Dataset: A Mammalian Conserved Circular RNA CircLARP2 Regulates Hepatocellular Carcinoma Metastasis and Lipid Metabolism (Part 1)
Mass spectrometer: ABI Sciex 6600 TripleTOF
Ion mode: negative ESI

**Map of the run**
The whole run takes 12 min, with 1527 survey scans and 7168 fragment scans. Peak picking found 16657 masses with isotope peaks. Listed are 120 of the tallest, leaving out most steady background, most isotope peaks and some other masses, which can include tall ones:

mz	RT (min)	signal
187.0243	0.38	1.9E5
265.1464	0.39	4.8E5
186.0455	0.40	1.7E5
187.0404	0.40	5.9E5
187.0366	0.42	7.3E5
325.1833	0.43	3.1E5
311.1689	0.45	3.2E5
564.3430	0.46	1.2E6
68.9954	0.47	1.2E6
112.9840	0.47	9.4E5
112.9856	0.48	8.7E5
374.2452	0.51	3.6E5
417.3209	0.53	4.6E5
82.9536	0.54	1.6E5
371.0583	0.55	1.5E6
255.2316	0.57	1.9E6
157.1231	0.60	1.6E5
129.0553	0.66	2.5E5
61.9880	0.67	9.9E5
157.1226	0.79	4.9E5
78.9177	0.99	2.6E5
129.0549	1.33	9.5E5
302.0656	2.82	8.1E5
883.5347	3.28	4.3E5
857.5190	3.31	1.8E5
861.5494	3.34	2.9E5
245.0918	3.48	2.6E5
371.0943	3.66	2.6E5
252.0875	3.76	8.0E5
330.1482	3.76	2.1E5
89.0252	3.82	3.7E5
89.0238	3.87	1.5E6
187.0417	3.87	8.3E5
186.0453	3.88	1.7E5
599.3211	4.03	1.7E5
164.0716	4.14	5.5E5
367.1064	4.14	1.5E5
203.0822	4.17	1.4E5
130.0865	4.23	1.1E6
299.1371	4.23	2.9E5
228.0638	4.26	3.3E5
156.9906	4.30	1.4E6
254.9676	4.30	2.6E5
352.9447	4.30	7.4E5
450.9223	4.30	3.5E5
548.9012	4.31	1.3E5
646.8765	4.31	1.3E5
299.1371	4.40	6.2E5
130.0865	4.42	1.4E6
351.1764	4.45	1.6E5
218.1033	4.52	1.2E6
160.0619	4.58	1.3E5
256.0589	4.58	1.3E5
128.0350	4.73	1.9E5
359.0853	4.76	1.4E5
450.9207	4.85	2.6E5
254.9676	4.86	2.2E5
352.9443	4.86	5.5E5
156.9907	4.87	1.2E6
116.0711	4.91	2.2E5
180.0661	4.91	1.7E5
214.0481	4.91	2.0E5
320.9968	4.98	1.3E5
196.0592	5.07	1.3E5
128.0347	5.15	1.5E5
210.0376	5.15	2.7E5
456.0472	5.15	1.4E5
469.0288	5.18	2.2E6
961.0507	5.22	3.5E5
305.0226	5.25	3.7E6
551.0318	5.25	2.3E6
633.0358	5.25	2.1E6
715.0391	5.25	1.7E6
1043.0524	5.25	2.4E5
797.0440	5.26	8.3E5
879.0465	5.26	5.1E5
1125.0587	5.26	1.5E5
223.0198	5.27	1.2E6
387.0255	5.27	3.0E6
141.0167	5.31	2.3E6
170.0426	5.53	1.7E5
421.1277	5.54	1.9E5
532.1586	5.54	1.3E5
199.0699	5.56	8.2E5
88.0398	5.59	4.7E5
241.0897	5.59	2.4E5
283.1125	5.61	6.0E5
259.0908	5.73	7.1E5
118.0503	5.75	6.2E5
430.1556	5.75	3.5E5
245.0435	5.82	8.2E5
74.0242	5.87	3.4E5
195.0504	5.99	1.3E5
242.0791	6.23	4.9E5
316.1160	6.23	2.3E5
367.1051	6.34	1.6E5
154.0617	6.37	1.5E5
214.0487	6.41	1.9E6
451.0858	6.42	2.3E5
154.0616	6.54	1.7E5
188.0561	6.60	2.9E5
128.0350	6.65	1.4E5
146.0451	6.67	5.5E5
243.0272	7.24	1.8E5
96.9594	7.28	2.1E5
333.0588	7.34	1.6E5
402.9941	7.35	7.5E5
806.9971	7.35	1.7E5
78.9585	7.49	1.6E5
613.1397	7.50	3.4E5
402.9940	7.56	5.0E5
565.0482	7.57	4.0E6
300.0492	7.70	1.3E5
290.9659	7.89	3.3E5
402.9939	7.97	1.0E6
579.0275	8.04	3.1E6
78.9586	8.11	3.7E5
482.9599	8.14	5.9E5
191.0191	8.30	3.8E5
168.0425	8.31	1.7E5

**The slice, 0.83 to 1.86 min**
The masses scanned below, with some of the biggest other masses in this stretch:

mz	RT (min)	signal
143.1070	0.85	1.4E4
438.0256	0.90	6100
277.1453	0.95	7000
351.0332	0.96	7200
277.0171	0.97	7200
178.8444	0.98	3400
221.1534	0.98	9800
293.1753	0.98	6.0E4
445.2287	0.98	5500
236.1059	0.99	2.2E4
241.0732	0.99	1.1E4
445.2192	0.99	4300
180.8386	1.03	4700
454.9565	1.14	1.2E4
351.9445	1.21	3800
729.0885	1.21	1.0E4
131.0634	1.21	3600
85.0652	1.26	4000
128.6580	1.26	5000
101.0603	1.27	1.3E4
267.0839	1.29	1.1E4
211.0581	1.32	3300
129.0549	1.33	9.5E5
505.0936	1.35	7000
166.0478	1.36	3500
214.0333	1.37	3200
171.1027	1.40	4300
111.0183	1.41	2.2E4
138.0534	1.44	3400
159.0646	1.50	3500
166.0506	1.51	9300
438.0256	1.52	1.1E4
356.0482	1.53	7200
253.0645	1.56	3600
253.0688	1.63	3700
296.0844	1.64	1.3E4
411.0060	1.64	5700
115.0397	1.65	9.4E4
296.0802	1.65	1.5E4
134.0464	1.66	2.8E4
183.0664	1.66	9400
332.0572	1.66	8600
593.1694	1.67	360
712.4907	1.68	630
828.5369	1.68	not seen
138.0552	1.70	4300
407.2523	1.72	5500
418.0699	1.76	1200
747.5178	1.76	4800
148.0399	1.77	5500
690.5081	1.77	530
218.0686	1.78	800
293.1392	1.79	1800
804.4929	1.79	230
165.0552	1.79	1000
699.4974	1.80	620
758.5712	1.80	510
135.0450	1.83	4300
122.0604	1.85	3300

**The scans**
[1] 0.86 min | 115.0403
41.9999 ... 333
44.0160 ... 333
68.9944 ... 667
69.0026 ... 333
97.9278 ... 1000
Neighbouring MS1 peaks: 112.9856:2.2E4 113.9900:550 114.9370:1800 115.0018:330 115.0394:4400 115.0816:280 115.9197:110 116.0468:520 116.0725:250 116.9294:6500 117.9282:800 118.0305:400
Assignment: Ion formula probably C5H7O3-. Some main peaks are unassigned, so the spectrum may be mixed.

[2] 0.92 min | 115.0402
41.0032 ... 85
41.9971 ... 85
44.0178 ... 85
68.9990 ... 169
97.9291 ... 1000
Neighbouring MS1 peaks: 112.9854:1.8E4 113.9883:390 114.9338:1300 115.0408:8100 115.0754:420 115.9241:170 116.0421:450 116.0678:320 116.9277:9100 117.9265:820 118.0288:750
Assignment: Likely formula C5H8O3 ([M-H]-, ion C5H7O3-). Some main peaks are unassigned, so the spectrum may be mixed.

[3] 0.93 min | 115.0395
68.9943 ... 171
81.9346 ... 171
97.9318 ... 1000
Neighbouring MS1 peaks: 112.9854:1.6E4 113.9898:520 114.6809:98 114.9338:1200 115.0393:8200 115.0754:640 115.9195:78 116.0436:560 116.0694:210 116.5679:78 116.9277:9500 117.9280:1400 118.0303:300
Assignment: Ion formula probably C5H7O3-. This scan alone may not settle the call. Some main peaks are unassigned, so the spectrum may be mixed.

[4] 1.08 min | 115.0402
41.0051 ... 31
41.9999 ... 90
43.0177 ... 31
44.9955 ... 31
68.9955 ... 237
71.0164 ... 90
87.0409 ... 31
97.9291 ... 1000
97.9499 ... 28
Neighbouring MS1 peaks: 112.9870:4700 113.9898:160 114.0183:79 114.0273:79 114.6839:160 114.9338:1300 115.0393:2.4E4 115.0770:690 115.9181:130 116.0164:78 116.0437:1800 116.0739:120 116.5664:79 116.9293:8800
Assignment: Likely formula C5H8O3 ([M-H]-, ion C5H7O3-). Some main peaks are unassigned, so the spectrum may be mixed.

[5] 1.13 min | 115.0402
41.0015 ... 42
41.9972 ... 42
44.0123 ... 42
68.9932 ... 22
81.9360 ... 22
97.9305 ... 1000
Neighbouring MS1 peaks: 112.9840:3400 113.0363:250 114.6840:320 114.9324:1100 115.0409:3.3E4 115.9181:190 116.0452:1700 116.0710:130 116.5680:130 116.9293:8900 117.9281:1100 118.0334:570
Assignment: Likely formula C5H8O3 ([M-H]-, ion C5H7O3-). Some main peaks are unassigned, so the spectrum may be mixed.

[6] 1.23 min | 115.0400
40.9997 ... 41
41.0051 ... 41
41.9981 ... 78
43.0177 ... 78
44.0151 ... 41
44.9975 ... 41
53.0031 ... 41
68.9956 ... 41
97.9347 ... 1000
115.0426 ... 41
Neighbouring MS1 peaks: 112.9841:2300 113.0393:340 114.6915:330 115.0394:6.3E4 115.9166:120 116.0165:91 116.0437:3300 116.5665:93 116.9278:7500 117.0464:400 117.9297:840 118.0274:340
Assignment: Likely formula C5H8O3 ([M-H]-, ion C5H7O3-). Some main peaks are unassigned, so the spectrum may be mixed.

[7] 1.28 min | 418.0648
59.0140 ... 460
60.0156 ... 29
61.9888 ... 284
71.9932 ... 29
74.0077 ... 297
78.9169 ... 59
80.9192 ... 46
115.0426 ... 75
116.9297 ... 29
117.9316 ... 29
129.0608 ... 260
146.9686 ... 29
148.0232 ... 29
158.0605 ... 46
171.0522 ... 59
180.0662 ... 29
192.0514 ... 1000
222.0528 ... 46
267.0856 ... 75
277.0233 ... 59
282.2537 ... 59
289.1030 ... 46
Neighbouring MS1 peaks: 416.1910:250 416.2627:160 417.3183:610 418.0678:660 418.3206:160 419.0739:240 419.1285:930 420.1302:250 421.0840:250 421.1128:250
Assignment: Fragments with one fitting formula: 59.0140 C2H3O2-. Tentative formulas, best first: C12H20NO13S-, score 0.33.

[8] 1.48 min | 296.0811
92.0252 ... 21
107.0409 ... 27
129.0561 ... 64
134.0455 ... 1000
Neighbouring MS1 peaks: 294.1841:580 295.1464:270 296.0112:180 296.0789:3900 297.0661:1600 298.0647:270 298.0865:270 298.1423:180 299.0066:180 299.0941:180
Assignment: Tentatively 5'-methylthioadenosine, CSCC1OC(n2cnc3c(N)ncnc32)C(O)C1O (C11H15N5O3S, [M-H]-). Estimated probability 0.52.
Annotated peaks:
- 129.0561 C6H9O3- (loss of C5H5N5S)
Structure candidates for C11H15N5O3S [M-H]-, most likely first:
- 5'-methylthioadenosine, CSCC1OC(n2cnc3c(N)ncnc32)C(O)C1O: 0.52
- none of these: 0.48

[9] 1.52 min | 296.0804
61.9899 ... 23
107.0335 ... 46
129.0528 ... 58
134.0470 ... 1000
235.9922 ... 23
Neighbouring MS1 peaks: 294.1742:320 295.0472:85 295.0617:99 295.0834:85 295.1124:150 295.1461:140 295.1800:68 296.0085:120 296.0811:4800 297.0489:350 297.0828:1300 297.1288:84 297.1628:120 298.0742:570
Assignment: Tentatively 5'-methylthioadenosine, CSCC1OC(n2cnc3c(N)ncnc32)C(O)C1O (C11H15N5O3S, [M-H]-). Estimated probability 0.52.
Annotated peaks:
- 134.0470 C5H4N5- (loss of C6H10O3S)
Structure candidates for C11H15N5O3S [M-H]-, most likely first:
- 5'-methylthioadenosine, CSCC1OC(n2cnc3c(N)ncnc32)C(O)C1O: 0.52
- none of these: 0.48

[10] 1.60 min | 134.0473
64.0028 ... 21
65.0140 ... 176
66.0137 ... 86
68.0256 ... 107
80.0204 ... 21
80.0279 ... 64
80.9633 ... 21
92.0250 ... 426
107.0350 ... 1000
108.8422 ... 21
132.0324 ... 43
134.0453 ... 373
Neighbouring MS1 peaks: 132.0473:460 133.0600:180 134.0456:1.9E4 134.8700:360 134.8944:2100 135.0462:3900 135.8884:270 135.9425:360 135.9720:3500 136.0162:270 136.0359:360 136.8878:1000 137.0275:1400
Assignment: Appears at about the same time as scan 8, which has this ion among its fragments, so it may be a piece broken off in the ion source. Without that clue: Level 2: Adenine | C5H5N5 | [M-H]- | Nc1ncnc2[nH]cnc12. Class: Organoheterocyclic compounds / Imidazopyrimidines.
Annotated peaks:
- 107.0350 C4H3N4- (loss of HCN)
- 92.0250 C4H2N3- (loss of CH2N2)
- 65.0140 C3HN2- (loss of C2H3N3)

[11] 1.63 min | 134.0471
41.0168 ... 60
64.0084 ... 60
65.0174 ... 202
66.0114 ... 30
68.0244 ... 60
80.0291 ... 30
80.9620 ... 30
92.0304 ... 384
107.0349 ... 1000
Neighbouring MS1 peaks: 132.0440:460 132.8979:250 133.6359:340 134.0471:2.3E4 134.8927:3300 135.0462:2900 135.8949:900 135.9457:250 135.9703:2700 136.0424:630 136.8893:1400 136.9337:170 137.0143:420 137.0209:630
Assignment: Appears at about the same time as scan 8, whose fragments include this mass, so it may be a piece broken off in the ion source. Without that clue: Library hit: Adenine; C5H5N5; [M-H]-; Nc1ncnc2[nH]cnc12. Belongs to Imidazopyrimidines.
Annotated peaks:
- 107.0349 C4H3N4- (loss of HCN)

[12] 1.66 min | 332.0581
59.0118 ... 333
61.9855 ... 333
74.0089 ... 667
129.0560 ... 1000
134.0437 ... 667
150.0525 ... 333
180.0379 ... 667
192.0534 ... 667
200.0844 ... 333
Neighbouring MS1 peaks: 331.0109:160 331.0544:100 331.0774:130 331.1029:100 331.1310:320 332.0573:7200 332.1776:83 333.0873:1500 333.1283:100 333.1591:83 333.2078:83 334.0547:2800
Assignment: Elutes with scan 8, and together they fit one molecule, C11H15N5O3S, as [M-H]- there and [M+Cl]- here. That would make the ion C11H15ClN5O3S-.
Annotated peaks:
- 129.0560 C6H9O3-

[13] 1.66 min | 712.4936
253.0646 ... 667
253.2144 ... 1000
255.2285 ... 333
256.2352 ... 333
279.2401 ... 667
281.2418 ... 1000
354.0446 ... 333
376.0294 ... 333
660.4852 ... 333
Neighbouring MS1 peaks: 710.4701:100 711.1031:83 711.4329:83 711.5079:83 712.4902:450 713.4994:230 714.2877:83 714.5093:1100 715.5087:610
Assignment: Ion formula probably C37H72NNaO8P-. This ion alone may not settle the call.

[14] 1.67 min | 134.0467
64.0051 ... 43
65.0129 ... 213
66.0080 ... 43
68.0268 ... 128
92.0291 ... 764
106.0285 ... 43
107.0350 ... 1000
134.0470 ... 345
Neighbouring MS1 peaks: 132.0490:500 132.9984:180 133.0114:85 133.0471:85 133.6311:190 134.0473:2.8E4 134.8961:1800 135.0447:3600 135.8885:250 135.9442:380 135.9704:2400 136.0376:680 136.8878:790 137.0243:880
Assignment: Elutes with scan 8, which has this ion among its fragments, so it may be a piece broken off in the ion source. From this scan alone: Level 2: Adenine | C5H5N5 | [M-H]- | Nc1ncnc2[nH]cnc12.
Annotated peaks:
- 134.0470 C5H4N5- (precursor)
- 107.0350 C4H3N4- (loss of HCN)

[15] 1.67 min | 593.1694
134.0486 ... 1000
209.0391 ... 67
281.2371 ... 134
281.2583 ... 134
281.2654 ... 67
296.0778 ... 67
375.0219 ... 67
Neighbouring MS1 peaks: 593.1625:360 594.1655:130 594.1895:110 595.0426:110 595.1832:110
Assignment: Tentatively 5'-methylthioadenosine, CSCC1OC(n2cnc3c(N)ncnc32)C(O)C1O or a related isomer (C11H15N5O3S, [2M-H]-). This ion alone may not settle the call. Estimated probability 0.58.

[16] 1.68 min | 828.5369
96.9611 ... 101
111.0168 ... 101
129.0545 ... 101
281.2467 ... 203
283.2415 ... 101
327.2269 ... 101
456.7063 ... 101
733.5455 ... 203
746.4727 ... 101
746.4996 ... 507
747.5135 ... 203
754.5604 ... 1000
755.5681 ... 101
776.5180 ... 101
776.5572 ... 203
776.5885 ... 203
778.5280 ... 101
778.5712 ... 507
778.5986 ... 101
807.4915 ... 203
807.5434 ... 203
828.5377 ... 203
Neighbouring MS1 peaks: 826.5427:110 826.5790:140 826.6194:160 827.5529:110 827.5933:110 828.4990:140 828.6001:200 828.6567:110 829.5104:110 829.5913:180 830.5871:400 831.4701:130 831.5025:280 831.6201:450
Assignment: Ion formula probably C42H80NNaO11P-. This ion alone may not settle the call.

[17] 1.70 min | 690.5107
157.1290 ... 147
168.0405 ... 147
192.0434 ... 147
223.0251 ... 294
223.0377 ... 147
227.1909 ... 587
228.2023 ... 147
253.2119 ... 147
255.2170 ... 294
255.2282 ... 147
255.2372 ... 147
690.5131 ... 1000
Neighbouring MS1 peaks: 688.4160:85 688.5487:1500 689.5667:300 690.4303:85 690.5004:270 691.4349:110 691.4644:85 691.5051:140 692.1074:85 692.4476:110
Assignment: Ion formula C37H73NO8P-; adduct and structure open.

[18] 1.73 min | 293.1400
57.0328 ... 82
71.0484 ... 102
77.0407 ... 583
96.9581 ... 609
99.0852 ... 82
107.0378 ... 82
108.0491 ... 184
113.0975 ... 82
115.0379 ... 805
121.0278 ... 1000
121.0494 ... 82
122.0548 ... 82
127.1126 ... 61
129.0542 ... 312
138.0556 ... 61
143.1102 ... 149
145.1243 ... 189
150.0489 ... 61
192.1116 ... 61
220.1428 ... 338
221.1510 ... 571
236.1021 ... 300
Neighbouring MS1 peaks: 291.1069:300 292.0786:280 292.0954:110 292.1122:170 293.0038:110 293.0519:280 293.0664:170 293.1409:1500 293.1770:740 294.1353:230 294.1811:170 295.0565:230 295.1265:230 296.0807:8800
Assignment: Likely formula C16H22O5 ([M-H]-, ion C16H21O5-). Some main peaks are unassigned, so the spectrum may be mixed.

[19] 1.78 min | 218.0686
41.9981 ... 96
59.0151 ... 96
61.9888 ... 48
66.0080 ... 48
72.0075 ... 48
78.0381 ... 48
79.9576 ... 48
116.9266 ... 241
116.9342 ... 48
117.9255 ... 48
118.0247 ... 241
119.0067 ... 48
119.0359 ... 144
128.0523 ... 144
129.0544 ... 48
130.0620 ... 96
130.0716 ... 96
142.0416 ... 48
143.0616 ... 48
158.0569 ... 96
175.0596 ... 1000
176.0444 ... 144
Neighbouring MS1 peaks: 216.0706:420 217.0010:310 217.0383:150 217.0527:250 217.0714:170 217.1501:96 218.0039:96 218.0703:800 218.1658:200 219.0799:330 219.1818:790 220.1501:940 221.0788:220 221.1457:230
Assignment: Ion formula probably C9H8N5O2-. This scan alone may not settle the call. Some main peaks are unassigned, so the spectrum may be mixed.

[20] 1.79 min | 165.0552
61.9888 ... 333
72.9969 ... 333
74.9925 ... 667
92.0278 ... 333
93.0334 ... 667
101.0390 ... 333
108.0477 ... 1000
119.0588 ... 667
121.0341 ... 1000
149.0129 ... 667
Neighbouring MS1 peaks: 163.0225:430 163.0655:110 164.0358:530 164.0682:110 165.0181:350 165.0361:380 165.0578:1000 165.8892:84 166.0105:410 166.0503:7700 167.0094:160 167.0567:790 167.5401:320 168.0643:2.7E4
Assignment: Ion formula C9H9O3-; adduct and structure open. This scan alone may not settle the call. Some main peaks are unassigned, so the spectrum may be mixed.

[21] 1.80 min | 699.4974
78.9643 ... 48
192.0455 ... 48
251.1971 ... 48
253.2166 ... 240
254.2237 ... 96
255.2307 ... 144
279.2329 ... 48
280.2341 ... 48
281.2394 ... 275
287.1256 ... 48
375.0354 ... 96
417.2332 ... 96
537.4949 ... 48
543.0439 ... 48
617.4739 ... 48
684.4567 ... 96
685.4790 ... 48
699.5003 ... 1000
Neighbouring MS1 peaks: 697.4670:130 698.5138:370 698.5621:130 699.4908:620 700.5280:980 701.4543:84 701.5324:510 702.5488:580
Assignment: Likely formula C39H73O8P ([M-H]-, ion C39H72O8P-). Estimated probability 0.73. Likely class: Glycerophospholipids.
Annotated peaks:
- 699.5003 C39H72O8P- (precursor)
- 685.4790 C38H70O8P- (loss of CH2)
- 287.1256 C10H24O7P-
- 279.2329 C18H31O2-
- 255.2307 C16H31O2-
- 253.2166 C16H29O2-
Structure candidates for C39H73O8P [M-H]-, most likely first:
- CCCCCC=CCC=CCCCCCCCC(=O)OCC(COP(=O)(O)OCC)OC(=O)CCCCCCCCCCCCCCC: 0.16
- CCCCCCC=CCCCCCCCC(=O)OCC(COP(=O)(O)OC)OC(=O)CCCCCCCC=CCCCCCCCCC: 0.14
- 1-palmitoyl-2-linoleoyl-glycero-3-phosphoethanol, CCCCCC=CCC=CCCCCCCCC(=O)OC(COC(=O)CCCCCCCCCCCCCCC)COP(=O)(O)OCC: 0.05
- none of these: 0.65

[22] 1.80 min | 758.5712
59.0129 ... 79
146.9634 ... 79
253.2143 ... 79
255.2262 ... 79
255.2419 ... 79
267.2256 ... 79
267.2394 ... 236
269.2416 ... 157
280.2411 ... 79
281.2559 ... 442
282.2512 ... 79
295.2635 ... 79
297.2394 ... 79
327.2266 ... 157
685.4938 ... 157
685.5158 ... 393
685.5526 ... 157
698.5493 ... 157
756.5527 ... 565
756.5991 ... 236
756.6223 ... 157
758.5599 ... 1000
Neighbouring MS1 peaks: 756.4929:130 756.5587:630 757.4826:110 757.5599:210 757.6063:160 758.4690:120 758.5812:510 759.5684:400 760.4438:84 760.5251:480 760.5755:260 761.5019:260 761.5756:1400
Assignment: Ion formula probably C42H81NO8P-.

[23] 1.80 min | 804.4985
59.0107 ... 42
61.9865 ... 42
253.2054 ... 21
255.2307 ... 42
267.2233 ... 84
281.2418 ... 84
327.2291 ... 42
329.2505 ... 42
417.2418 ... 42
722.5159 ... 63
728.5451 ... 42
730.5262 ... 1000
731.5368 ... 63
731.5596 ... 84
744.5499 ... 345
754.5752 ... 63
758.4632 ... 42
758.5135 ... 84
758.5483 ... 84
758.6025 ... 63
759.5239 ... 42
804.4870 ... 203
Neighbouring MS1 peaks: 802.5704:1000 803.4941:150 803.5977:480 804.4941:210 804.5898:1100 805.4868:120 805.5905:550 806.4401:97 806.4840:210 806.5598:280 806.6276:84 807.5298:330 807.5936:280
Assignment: Ion formula probably C39H74F3NO10P-. This ion alone may not settle the call. The spectrum may be mixed.

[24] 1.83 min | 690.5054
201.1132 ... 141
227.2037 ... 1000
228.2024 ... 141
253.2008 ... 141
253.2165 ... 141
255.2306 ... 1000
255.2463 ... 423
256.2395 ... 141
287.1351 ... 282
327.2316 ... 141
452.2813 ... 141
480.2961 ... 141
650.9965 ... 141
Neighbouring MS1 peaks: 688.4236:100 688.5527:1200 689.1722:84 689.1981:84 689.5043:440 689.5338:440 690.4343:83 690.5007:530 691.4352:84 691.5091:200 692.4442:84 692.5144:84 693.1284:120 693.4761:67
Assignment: Ion formula C37H73NO8P-; adduct and structure open.

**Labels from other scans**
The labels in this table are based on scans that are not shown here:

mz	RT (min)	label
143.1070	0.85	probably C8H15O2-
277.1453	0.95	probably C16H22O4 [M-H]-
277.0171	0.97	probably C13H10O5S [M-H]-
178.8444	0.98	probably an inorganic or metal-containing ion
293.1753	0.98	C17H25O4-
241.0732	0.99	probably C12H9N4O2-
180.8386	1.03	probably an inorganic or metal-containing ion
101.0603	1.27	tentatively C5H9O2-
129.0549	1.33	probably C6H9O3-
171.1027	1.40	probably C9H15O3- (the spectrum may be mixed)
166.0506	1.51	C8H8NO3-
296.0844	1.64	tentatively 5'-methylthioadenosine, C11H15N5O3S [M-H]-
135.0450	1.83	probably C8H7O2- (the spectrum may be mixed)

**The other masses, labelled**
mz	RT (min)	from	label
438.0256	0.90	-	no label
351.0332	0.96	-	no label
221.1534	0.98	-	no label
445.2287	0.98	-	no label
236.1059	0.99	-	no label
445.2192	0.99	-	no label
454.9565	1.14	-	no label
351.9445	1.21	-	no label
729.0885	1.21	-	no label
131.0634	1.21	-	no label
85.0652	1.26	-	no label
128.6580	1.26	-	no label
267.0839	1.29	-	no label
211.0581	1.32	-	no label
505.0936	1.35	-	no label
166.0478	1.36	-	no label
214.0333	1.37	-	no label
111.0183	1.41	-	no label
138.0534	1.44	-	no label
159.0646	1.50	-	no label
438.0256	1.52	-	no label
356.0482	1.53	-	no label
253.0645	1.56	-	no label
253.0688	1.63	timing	probably [2M+Na-2H]- of the molecule that gives 115.0397 (C5H8O3)
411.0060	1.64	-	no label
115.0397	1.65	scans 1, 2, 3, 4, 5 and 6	probably C5H8O3 [M-H]- (the spectrum may be mixed)
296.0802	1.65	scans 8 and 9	tentatively 5'-methylthioadenosine, C11H15N5O3S [M-H]-
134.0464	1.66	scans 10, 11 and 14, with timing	putatively Adenine, C5H5N5 [M-H]-, though it may just be an in-source fragment of the molecule that gives 296.0802 (tentatively 5'-methylthioadenosine)
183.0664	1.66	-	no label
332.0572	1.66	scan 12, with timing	probably [M+Cl]- of the molecule that gives 296.0802 (tentatively 5'-methylthioadenosine)
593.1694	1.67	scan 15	tentatively 5'-methylthioadenosine or an isomer, C11H15N5O3S [2M-H]-
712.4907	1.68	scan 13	tentatively C37H72NNaO8P-
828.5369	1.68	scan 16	tentatively C42H80NNaO11P- (not in the survey scan, so doubtful)
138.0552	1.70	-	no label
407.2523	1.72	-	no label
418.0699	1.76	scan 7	no label
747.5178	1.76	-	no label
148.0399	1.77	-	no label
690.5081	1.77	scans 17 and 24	probably C37H73NO8P-
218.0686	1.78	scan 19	tentatively C9H8N5O2- (the spectrum may be mixed)
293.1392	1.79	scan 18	probably C16H22O5 [M-H]- (the spectrum may be mixed)
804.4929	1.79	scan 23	tentatively C39H74F3NO10P- (the spectrum may be mixed)
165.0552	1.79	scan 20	probably C9H9O3- (the spectrum may be mixed)
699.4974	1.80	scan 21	probably C39H73O8P [M-H]-
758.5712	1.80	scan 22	tentatively C42H81NO8P-
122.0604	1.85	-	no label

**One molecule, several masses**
- At 1.65 min, 2 masses probably come from one molecule, tentatively 5'-methylthioadenosine (C11H15N5O3S): 296.0802 [M-H]- and 332.0572 [M+Cl]-.
- At 1.65 min, 2 masses probably come from one molecule, C5H8O3: 115.0397 [M-H]- and 253.0688 [2M+Na-2H]-.